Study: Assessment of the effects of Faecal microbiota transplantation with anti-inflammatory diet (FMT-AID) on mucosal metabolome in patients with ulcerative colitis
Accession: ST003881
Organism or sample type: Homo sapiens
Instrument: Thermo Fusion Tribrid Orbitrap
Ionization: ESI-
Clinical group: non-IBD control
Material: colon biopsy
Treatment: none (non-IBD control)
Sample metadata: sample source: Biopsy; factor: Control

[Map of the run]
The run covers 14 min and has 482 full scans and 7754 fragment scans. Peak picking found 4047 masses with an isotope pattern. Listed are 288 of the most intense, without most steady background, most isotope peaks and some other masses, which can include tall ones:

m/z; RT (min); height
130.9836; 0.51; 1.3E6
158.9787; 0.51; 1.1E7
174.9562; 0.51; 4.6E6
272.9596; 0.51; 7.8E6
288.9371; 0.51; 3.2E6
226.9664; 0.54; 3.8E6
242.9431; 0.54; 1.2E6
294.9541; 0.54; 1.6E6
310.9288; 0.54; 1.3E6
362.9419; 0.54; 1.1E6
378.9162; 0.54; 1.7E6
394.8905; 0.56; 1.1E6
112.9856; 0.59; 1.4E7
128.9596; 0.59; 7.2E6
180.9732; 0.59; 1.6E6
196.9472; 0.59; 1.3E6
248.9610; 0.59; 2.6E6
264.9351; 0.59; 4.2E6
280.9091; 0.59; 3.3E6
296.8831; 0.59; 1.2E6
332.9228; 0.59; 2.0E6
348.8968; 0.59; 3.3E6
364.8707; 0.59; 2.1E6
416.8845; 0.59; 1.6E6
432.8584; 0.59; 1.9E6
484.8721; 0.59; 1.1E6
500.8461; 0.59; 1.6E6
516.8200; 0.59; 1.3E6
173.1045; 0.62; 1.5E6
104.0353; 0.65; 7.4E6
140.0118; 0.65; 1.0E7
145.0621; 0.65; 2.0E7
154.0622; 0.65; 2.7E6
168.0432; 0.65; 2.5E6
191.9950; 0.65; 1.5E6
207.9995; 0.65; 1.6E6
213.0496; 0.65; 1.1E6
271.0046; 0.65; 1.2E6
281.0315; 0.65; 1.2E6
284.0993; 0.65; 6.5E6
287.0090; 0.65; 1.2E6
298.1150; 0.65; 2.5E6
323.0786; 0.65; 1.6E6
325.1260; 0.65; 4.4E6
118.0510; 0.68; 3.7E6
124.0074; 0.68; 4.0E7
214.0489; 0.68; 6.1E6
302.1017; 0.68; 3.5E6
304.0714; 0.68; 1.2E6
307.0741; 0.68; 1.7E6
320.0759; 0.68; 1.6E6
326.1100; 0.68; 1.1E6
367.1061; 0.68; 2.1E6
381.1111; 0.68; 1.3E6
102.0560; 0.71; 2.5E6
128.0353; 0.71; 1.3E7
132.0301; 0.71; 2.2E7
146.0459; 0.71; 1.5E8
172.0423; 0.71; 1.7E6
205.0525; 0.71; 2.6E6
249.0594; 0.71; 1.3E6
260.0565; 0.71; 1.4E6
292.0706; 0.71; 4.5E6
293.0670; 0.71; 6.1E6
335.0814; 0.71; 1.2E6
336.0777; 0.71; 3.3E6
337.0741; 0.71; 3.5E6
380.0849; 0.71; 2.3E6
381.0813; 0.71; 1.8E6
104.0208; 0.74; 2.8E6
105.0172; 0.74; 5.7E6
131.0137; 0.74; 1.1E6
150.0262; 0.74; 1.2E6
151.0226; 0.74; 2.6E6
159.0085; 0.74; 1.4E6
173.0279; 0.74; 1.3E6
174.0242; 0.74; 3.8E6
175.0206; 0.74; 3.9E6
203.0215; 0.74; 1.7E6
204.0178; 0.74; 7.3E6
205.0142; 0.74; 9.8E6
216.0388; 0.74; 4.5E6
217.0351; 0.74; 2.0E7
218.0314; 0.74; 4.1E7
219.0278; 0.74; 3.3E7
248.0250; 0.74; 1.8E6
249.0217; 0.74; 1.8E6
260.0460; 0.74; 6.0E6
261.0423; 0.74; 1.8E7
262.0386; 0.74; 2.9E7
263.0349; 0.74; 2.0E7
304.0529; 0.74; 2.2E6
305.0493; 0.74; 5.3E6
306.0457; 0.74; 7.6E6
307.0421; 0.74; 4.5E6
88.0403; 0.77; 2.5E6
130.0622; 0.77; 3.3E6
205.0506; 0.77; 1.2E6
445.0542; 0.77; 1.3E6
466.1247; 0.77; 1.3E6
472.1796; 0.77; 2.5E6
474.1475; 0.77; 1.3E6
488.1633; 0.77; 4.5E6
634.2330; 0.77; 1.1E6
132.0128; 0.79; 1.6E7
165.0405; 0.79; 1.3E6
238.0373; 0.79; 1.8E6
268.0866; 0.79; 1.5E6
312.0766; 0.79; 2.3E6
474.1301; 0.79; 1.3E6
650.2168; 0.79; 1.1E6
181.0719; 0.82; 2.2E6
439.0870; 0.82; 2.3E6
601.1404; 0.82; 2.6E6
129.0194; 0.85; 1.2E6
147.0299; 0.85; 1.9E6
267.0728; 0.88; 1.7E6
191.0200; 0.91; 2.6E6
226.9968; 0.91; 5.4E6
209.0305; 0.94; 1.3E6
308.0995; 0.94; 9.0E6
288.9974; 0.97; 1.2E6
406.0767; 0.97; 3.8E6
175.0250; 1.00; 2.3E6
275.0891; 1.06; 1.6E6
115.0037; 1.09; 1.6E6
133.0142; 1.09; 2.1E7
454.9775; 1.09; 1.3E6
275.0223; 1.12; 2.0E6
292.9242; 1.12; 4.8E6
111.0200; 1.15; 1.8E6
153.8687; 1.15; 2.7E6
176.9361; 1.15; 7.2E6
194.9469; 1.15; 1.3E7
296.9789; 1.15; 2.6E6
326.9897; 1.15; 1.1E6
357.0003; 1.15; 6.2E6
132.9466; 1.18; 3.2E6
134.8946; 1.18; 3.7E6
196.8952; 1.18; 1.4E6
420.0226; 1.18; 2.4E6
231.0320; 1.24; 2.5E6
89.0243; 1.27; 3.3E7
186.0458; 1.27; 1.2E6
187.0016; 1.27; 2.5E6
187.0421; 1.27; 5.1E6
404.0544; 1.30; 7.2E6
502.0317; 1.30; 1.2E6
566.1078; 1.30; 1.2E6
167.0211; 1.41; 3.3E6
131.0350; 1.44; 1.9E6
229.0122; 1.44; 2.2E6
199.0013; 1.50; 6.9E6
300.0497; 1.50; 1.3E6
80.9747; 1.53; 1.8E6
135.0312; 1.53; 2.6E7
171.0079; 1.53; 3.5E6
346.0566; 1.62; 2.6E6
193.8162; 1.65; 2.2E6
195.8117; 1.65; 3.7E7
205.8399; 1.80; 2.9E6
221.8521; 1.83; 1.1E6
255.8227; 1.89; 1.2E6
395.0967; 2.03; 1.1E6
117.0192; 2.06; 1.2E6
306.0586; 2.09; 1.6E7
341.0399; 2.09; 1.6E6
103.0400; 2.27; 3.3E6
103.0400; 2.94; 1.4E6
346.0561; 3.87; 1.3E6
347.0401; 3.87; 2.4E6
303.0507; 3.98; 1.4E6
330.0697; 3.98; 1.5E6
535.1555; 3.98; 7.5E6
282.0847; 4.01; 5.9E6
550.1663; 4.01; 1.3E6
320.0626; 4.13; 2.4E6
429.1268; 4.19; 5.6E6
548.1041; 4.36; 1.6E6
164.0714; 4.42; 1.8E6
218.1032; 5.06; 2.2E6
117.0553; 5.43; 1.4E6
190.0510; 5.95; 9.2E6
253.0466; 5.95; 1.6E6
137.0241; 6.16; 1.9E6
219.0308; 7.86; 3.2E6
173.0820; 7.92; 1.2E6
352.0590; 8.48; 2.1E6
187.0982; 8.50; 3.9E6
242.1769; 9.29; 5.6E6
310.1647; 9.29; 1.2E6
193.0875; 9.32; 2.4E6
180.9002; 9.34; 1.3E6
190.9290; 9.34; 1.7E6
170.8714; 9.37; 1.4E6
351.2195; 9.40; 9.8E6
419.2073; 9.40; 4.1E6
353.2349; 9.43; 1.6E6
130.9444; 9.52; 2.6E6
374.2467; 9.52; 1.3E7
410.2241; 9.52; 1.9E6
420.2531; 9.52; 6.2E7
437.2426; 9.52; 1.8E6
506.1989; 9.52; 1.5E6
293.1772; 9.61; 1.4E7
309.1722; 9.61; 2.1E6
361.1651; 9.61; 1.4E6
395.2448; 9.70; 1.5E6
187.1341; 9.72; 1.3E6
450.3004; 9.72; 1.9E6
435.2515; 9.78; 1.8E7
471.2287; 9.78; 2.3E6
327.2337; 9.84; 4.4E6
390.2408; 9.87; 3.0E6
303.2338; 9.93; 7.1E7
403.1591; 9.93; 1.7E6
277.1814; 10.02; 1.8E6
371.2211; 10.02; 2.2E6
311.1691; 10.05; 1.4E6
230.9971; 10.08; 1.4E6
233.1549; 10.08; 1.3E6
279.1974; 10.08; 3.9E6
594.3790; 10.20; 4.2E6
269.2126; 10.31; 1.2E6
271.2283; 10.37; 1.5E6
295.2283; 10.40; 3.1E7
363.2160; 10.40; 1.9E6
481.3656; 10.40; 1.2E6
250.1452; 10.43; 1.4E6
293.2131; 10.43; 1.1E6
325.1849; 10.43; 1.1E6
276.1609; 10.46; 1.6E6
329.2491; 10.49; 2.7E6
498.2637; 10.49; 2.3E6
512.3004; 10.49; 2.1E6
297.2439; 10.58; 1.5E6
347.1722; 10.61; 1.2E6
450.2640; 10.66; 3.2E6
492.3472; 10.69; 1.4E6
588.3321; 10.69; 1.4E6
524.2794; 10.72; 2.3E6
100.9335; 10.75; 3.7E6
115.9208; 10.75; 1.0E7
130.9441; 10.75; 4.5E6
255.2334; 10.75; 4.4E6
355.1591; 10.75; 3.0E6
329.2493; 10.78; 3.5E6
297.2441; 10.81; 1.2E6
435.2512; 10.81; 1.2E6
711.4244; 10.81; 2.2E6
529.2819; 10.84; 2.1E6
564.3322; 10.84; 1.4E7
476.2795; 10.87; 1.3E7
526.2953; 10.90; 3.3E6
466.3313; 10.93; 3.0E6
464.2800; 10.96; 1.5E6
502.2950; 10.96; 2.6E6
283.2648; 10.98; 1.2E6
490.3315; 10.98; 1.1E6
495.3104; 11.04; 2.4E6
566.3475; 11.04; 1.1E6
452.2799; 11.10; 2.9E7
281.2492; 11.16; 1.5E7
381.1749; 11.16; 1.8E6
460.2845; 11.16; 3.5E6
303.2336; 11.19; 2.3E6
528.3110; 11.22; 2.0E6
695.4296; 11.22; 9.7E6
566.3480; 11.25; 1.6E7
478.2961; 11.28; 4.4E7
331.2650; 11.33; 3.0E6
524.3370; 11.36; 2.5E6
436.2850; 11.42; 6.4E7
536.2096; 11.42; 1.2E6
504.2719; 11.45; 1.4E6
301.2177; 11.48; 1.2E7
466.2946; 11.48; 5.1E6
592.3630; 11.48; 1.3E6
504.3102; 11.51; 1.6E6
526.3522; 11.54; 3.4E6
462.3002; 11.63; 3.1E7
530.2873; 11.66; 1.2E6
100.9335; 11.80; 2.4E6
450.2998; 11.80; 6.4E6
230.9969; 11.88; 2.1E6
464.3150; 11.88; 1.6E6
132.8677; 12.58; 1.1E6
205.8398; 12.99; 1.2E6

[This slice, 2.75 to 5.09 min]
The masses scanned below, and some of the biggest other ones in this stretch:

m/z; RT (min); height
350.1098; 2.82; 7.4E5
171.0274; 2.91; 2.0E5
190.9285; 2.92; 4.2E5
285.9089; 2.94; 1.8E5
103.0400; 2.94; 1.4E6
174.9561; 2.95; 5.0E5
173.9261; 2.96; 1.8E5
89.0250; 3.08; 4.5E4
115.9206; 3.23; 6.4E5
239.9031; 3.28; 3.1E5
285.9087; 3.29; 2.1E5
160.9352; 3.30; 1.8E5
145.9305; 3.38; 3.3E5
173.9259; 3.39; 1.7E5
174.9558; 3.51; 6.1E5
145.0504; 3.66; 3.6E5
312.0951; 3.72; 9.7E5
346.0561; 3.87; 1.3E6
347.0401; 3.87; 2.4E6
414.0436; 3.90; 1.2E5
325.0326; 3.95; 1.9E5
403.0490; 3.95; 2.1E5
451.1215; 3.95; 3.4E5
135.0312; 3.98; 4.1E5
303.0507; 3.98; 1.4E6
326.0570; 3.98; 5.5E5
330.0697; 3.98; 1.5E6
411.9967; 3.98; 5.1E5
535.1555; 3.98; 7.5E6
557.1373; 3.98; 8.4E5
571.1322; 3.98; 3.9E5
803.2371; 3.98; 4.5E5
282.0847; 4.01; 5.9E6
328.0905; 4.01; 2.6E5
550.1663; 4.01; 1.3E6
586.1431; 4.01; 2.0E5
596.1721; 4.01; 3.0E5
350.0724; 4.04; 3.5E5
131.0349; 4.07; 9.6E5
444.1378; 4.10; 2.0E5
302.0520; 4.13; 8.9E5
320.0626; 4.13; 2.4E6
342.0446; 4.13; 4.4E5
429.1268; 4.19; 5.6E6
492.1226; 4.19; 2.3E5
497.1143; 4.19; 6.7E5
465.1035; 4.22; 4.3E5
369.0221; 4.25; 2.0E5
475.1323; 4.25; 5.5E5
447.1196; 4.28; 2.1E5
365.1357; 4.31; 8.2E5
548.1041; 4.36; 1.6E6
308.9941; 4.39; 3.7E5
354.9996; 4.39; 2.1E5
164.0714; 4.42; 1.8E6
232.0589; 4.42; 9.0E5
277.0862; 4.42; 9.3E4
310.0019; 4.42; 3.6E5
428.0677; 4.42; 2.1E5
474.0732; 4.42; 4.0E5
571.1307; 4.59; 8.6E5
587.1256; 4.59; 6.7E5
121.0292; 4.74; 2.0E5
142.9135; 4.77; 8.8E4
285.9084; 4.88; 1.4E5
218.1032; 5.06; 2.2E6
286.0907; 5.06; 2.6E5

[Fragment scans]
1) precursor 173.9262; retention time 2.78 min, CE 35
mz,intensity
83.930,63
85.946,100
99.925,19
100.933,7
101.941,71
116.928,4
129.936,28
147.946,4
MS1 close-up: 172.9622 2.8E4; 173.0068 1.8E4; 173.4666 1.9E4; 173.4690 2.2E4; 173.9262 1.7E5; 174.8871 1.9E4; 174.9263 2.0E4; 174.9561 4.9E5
Reads as inorganic or metal-containing ion.

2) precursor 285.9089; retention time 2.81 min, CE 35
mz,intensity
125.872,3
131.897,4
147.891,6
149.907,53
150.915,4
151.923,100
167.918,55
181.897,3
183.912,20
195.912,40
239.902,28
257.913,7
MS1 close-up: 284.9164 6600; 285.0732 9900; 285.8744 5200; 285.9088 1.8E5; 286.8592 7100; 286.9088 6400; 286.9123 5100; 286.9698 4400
Reads as inorganic or metal-containing ion.

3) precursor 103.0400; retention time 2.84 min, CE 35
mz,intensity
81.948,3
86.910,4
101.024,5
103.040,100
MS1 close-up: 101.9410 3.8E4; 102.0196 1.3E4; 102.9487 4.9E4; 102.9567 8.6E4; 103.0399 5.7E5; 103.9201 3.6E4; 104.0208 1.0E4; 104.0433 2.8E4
The ion is C4H7O3-.

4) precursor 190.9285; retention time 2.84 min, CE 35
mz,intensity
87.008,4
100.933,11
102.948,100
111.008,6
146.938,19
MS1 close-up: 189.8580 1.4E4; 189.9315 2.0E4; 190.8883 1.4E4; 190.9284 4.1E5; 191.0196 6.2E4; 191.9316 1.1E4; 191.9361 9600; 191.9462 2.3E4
Reads as inorganic or metal-containing ion.

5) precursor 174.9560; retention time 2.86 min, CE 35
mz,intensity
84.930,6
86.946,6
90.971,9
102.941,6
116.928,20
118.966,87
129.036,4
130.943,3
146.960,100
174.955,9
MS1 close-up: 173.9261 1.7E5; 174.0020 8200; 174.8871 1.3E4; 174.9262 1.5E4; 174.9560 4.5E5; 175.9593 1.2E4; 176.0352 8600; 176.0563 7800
Probably not a sample metabolite as such: calcium adduct ion, CaC3H3O6-.

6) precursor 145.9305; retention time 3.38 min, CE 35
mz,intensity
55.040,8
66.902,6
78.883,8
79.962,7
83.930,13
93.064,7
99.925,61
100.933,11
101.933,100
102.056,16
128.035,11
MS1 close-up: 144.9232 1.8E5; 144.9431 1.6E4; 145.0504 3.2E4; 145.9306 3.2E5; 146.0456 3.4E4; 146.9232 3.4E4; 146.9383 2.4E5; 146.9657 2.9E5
Reads as inorganic or metal-containing ion.

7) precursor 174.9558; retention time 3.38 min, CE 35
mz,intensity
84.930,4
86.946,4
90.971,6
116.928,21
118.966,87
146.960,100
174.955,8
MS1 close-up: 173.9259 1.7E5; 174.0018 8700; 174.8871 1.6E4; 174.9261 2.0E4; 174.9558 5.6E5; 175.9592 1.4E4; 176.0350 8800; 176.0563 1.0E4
Probably not a sample metabolite as such: calcium adduct ion, CaC3H3O6-.

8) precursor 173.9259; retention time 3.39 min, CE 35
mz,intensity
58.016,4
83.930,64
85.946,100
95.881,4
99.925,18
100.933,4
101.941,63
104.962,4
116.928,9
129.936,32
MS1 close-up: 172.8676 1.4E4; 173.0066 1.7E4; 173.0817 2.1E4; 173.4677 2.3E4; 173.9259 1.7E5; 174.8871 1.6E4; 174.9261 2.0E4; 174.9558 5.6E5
Reads as inorganic or metal-containing ion.

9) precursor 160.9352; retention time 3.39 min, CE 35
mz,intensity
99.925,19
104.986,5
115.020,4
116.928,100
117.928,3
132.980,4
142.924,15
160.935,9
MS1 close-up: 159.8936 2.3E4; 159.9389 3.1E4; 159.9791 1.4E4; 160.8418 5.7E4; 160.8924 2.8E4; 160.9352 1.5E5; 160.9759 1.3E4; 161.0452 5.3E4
Reads as inorganic or metal-containing ion. The spectrum may be mixed.

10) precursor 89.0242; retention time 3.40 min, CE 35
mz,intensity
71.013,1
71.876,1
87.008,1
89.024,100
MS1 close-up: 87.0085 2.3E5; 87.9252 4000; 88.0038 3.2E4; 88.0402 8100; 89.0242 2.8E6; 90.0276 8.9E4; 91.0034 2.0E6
The ion is C3H5O3-. A better scan would help confirm this.

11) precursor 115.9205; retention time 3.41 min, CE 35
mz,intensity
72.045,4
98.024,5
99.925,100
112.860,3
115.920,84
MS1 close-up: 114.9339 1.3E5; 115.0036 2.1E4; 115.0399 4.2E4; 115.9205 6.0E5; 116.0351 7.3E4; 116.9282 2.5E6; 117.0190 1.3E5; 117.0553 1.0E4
Reads as inorganic or metal-containing ion. A better scan would help confirm this.

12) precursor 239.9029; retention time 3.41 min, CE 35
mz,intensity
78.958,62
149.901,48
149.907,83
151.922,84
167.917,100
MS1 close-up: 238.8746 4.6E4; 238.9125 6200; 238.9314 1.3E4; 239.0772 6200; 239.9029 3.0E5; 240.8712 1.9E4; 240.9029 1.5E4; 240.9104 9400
Reads as inorganic or metal-containing ion.

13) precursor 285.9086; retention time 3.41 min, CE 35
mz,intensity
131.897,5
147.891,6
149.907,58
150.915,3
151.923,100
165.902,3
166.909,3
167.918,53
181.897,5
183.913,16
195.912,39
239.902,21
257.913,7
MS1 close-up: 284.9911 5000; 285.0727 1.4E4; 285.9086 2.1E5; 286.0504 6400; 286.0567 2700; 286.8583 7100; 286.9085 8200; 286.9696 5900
Reads as inorganic or metal-containing ion.

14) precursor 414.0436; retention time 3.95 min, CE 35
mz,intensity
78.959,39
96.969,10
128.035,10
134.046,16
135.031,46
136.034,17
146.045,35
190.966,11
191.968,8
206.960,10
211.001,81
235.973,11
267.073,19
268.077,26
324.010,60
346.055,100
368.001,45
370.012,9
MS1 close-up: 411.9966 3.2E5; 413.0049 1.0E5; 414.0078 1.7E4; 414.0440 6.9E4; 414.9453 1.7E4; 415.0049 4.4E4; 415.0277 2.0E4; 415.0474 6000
Likely 3'-AMP, Nc1ncnc2c1ncn2C1OC(CO)C(OP(=O)(O)O)C1O or a close isomer (C10H14N5O7P, [M-H+HCOONa]-). Another ion of the same compound would help confirm this.
Fragment ions:
  368.001 = C9H8N5NaO8P- (C2H6O lost)
  346.055 = C10H13N5O7P- (CHNaO2 lost)
  267.073 = C10H11N4O5-
  96.969 = H2O4P-
  78.959 = O3P-

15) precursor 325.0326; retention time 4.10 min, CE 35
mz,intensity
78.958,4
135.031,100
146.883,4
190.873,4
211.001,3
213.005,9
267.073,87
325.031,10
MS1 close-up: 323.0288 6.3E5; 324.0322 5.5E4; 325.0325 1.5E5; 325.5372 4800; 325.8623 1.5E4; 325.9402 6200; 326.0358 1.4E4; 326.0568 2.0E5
The ion is C10H11ClN4NaO5-. Another ion of the same compound would help confirm this.
Fragment ions:
  325.031 = C10H11ClN4NaO5- precursor
  267.073 = C10H11N4O5- (ClNa lost)
  213.005 = C6H7ClN2NaO3-
  135.031 = C5H3N4O-
  78.958 = CClO2-

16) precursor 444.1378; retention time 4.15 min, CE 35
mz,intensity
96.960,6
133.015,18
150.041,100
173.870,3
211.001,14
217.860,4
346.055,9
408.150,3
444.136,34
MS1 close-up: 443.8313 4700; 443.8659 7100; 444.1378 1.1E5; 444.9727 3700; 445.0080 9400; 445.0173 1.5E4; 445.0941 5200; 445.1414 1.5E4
Best ion formula, uncertain: C16H22N5O10-. Another ion of the same compound would help confirm this.
Fragment ions:
  444.136 = C16H22N5O10- precursor
  150.041 = C5H4N5O-

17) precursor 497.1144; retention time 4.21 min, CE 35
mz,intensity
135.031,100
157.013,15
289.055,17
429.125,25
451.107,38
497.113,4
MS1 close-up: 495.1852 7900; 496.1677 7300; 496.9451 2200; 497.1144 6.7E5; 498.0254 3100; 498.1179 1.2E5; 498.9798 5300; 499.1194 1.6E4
The ion is C17H22N4NaO12-. Another ion of the same compound would help confirm this.
Fragment ions:
  497.113 = C17H22N4NaO12- precursor
  451.107 = C16H20N4NaO10- (CH2O2 lost)
  429.125 = C16H21N4O10- (CHNaO2 lost)
  135.031 = C5H3N4O-

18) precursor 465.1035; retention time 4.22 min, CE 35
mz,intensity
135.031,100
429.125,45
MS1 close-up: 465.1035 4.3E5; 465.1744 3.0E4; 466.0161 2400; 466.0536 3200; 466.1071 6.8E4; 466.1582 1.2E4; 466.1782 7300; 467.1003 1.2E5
C16H22ClN4O10-; most likely C16H22N4O10 as [M+Cl]-. No structure assigned. Another ion of the same compound would help confirm this.
Fragment ions:
  429.125 = C16H21N4O10- (HCl lost)
  135.031 = C5H3N4O-

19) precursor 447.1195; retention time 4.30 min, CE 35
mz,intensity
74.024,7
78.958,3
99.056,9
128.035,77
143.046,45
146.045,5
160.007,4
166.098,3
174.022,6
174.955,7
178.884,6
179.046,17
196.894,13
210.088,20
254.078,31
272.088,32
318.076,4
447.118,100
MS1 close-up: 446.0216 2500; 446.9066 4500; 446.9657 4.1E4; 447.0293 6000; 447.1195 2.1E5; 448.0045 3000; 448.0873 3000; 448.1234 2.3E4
The ion is C16H23N4O9S-. Likely class: Carboxylic acids and derivatives.
Fragment ions:
  447.118 = C16H23N4O9S- precursor
  318.076 = C11H16N3O6S-
  272.088 = C10H14N3O6-
  254.078 = C10H12N3O5-
  210.088 = C9H12N3O3-
  179.046 = C8H7N2O3-
  174.022 = C6H8NO3S-
  166.098 = C8H12N3O-
  160.007 = C5H6NO3S-
  146.045 = C5H8NO4-
  143.046 = C5H7N2O3-
  128.035 = C5H6NO3-
  99.056 = C4H7N2O-
  74.024 = C2H4NO2-

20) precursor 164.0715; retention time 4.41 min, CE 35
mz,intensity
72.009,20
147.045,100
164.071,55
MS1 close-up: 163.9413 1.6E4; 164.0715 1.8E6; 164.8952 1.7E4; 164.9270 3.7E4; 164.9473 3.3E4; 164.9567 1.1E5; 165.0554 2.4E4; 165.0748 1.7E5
The ion is C9H10NO2-.
Fragment ions:
  164.071 = C9H10NO2- precursor
  147.045 = C9H7O2- (NH3 lost)
  72.009 = C2H2NO2- (C7H8 lost)

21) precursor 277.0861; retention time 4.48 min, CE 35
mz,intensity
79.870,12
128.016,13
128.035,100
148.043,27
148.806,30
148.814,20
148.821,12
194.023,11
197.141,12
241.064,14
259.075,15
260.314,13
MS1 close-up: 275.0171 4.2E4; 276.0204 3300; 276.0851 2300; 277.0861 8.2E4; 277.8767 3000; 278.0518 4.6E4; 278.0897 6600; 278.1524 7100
The ion is C10H17N2O5S-.
Fragment ions:
  259.075 = C10H15N2O4S- (H2O lost)
  241.064 = C10H13N2O3S- (2 H2O lost)
  148.043 = C5H10NO2S-
  128.035 = C5H6NO3-

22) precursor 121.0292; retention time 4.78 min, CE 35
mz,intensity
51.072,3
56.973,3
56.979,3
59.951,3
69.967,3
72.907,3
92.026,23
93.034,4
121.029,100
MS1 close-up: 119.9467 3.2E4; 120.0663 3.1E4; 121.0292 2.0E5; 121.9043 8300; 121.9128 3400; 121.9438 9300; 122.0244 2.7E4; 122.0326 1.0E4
Tentatively 4-hydroxybenzaldehyde, O=Cc1ccc(O)cc1 (C7H6O2, [M-H]-).
Candidates for C7H6O2 [M-H]-, with the chance of each:
  4-hydroxybenzaldehyde, O=Cc1ccc(O)cc1, p=60%
  something else, p=40%
Fragment ions:
  121.029 = C7H5O2- precursor
  93.034 = C6H5O- (CO lost)
  92.026 = C6H4O-•

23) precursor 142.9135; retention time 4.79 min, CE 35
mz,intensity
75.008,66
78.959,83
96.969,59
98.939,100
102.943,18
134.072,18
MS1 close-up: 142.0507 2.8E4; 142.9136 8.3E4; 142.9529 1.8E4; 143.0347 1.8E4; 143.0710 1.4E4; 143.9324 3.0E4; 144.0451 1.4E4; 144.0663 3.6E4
Reads as inorganic or metal-containing ion. The spectrum may be mixed.

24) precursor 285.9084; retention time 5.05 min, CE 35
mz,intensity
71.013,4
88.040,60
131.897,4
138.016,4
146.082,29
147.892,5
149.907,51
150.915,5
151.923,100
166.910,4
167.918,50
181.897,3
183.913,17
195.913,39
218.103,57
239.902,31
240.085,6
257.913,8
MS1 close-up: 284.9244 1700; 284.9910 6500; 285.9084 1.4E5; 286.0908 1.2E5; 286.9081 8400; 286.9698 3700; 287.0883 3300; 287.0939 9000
Reads as inorganic or metal-containing ion.

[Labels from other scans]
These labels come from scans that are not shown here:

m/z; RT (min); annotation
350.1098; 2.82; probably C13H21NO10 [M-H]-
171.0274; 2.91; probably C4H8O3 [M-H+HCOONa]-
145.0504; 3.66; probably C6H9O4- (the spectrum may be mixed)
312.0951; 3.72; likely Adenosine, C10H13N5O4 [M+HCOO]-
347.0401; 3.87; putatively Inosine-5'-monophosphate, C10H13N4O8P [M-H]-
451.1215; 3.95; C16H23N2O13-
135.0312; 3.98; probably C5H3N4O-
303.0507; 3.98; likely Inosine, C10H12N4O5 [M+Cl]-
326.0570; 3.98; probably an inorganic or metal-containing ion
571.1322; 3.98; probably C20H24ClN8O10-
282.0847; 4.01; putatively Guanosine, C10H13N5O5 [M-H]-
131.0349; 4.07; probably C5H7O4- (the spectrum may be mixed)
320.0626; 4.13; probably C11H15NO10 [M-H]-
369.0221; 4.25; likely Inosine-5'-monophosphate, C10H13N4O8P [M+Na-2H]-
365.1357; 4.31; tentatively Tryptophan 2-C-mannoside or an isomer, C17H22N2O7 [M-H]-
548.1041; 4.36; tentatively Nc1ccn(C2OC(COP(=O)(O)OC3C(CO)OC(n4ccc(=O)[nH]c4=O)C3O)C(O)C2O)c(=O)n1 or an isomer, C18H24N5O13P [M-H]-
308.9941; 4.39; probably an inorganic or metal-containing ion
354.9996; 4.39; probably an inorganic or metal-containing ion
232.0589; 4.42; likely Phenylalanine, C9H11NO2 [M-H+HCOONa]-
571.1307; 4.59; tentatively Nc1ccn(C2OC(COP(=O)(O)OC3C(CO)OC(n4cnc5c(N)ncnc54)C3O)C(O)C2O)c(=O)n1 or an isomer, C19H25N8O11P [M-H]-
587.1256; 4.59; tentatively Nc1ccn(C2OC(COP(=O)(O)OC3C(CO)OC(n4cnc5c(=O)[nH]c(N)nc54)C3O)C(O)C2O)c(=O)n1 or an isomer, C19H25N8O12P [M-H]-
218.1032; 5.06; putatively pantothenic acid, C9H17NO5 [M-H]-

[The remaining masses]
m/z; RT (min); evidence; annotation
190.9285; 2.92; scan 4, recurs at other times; probably an inorganic or metal-containing ion (perhaps background, or a peak's tail)
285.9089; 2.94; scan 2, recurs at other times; probably an inorganic or metal-containing ion (perhaps background, or a peak's tail)
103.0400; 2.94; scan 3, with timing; probably [M-H]- of the molecule that gives 171.0274 (C4H8O3)
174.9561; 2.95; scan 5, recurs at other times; probably a calcium adduct ion (perhaps background, or a peak's tail)
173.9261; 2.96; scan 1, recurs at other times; probably an inorganic or metal-containing ion (perhaps background, or a peak's tail)
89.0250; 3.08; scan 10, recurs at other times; probably C3H5O3- (perhaps background, or a peak's tail)
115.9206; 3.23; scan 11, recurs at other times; probably an inorganic or metal-containing ion (perhaps background, or a peak's tail)
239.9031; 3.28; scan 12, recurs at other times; probably an inorganic or metal-containing ion (perhaps background, or a peak's tail)
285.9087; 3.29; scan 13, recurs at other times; probably an inorganic or metal-containing ion (perhaps background, or a peak's tail)
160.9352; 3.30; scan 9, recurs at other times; probably an inorganic or metal-containing ion (perhaps background, or a peak's tail)
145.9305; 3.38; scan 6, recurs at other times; probably an inorganic or metal-containing ion (perhaps background, or a peak's tail)
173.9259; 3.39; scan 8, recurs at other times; probably an inorganic or metal-containing ion (perhaps background, or a peak's tail)
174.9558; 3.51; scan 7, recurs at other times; probably a calcium adduct ion (perhaps background, or a peak's tail)
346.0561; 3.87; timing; probably [M-H]- of the molecule that gives 414.0436 (likely 3'-AMP or an isomer)
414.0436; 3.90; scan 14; likely 3'-AMP or an isomer, C10H14N5O7P [M-H+HCOONa]-
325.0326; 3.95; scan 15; probably C10H11ClN4NaO5-
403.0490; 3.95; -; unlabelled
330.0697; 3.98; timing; probably [M+NO3]- of the molecule that gives 303.0507 (likely Inosine)
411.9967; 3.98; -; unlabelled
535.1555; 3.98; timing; probably [2M-H]- of the molecule that gives 303.0507 (likely Inosine)
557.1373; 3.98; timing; probably [2M+Na-2H]- of the molecule that gives 303.0507 (likely Inosine)
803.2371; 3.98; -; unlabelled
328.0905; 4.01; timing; probably [M+HCOO]- of the molecule that gives 282.0847 (putatively Guanosine)
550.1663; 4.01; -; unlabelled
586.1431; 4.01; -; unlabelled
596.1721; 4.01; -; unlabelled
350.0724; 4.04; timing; probably [M-H+HCOONa]- of the molecule that gives 282.0847 (putatively Guanosine)
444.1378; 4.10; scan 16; tentatively C16H22N5O10-
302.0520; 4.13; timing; probably [M-H-H2O]- of the molecule that gives 320.0626 (C11H15NO10)
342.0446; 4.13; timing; probably [M+Na-2H]- of the molecule that gives 320.0626 (C11H15NO10)
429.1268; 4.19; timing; probably [M-H]- of the molecule that gives 465.1035 (C16H22N4O10)
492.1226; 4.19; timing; probably [M+NO3]- of the molecule that gives 465.1035 (C16H22N4O10)
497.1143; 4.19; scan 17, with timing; probably [M-H+HCOONa]- of the molecule that gives 465.1035 (C16H22N4O10)
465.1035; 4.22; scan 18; probably C16H22N4O10 [M+Cl]-
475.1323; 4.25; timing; probably [M+HCOO]- of the molecule that gives 465.1035 (C16H22N4O10)
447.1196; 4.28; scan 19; C16H23N4O9S-
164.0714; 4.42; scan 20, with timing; probably [M-H]- of the molecule that gives 232.0589 (likely Phenylalanine)
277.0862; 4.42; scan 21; C10H17N2O5S-
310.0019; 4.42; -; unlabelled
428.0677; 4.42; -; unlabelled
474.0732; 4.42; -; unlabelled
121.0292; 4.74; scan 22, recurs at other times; tentatively 4-hydroxybenzaldehyde, C7H6O2 [M-H]- (perhaps background, or a peak's tail)
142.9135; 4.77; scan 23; probably an inorganic or metal-containing ion
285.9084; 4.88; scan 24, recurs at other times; probably an inorganic or metal-containing ion (perhaps background, or a peak's tail)
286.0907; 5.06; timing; probably [M-H+HCOONa]- of the molecule that gives 218.1032 (putatively pantothenic acid)

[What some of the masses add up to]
- At 2.91 min, 2 masses probably come from one molecule, C4H8O3: 171.0274 [M-H+HCOONa]- and 103.0400 [M-H]-.
- At 3.90 min, 2 masses probably come from one molecule, likely 3'-AMP or an isomer (C10H14N5O7P): 414.0436 [M-H+HCOONa]- and 346.0561 [M-H]-.
- At 3.98 min, 4 masses probably come from one molecule, likely Inosine (C10H12N4O5): 303.0507 [M+Cl]-, 330.0697 [M+NO3]-, 535.1555 [2M-H]- and 557.1373 [2M+Na-2H]-.
- At 4.01 min, 3 masses probably come from one molecule, putatively Guanosine (C10H13N5O5): 282.0847 [M-H]-, 328.0905 [M+HCOO]- and 350.0724 [M-H+HCOONa]-.
- At 4.13 min, 3 masses probably come from one molecule, C11H15NO10: 320.0626 [M-H]-, 342.0446 [M+Na-2H]- and 302.0520 [M-H-H2O]-.
- At 4.22 min, 5 masses probably come from one molecule, C16H22N4O10: 465.1035 [M+Cl]-, 429.1268 [M-H]-, 475.1323 [M+HCOO]-, 492.1226 [M+NO3]- and 497.1143 [M-H+HCOONa]-.
- At 4.42 min, 2 masses probably come from one molecule, likely Phenylalanine (C9H11NO2): 232.0589 [M-H+HCOONa]- and 164.0714 [M-H]-.
- At 5.06 min, 2 masses probably come from one molecule, putatively pantothenic acid (C9H17NO5): 218.1032 [M-H]- and 286.0907 [M-H+HCOONa]-.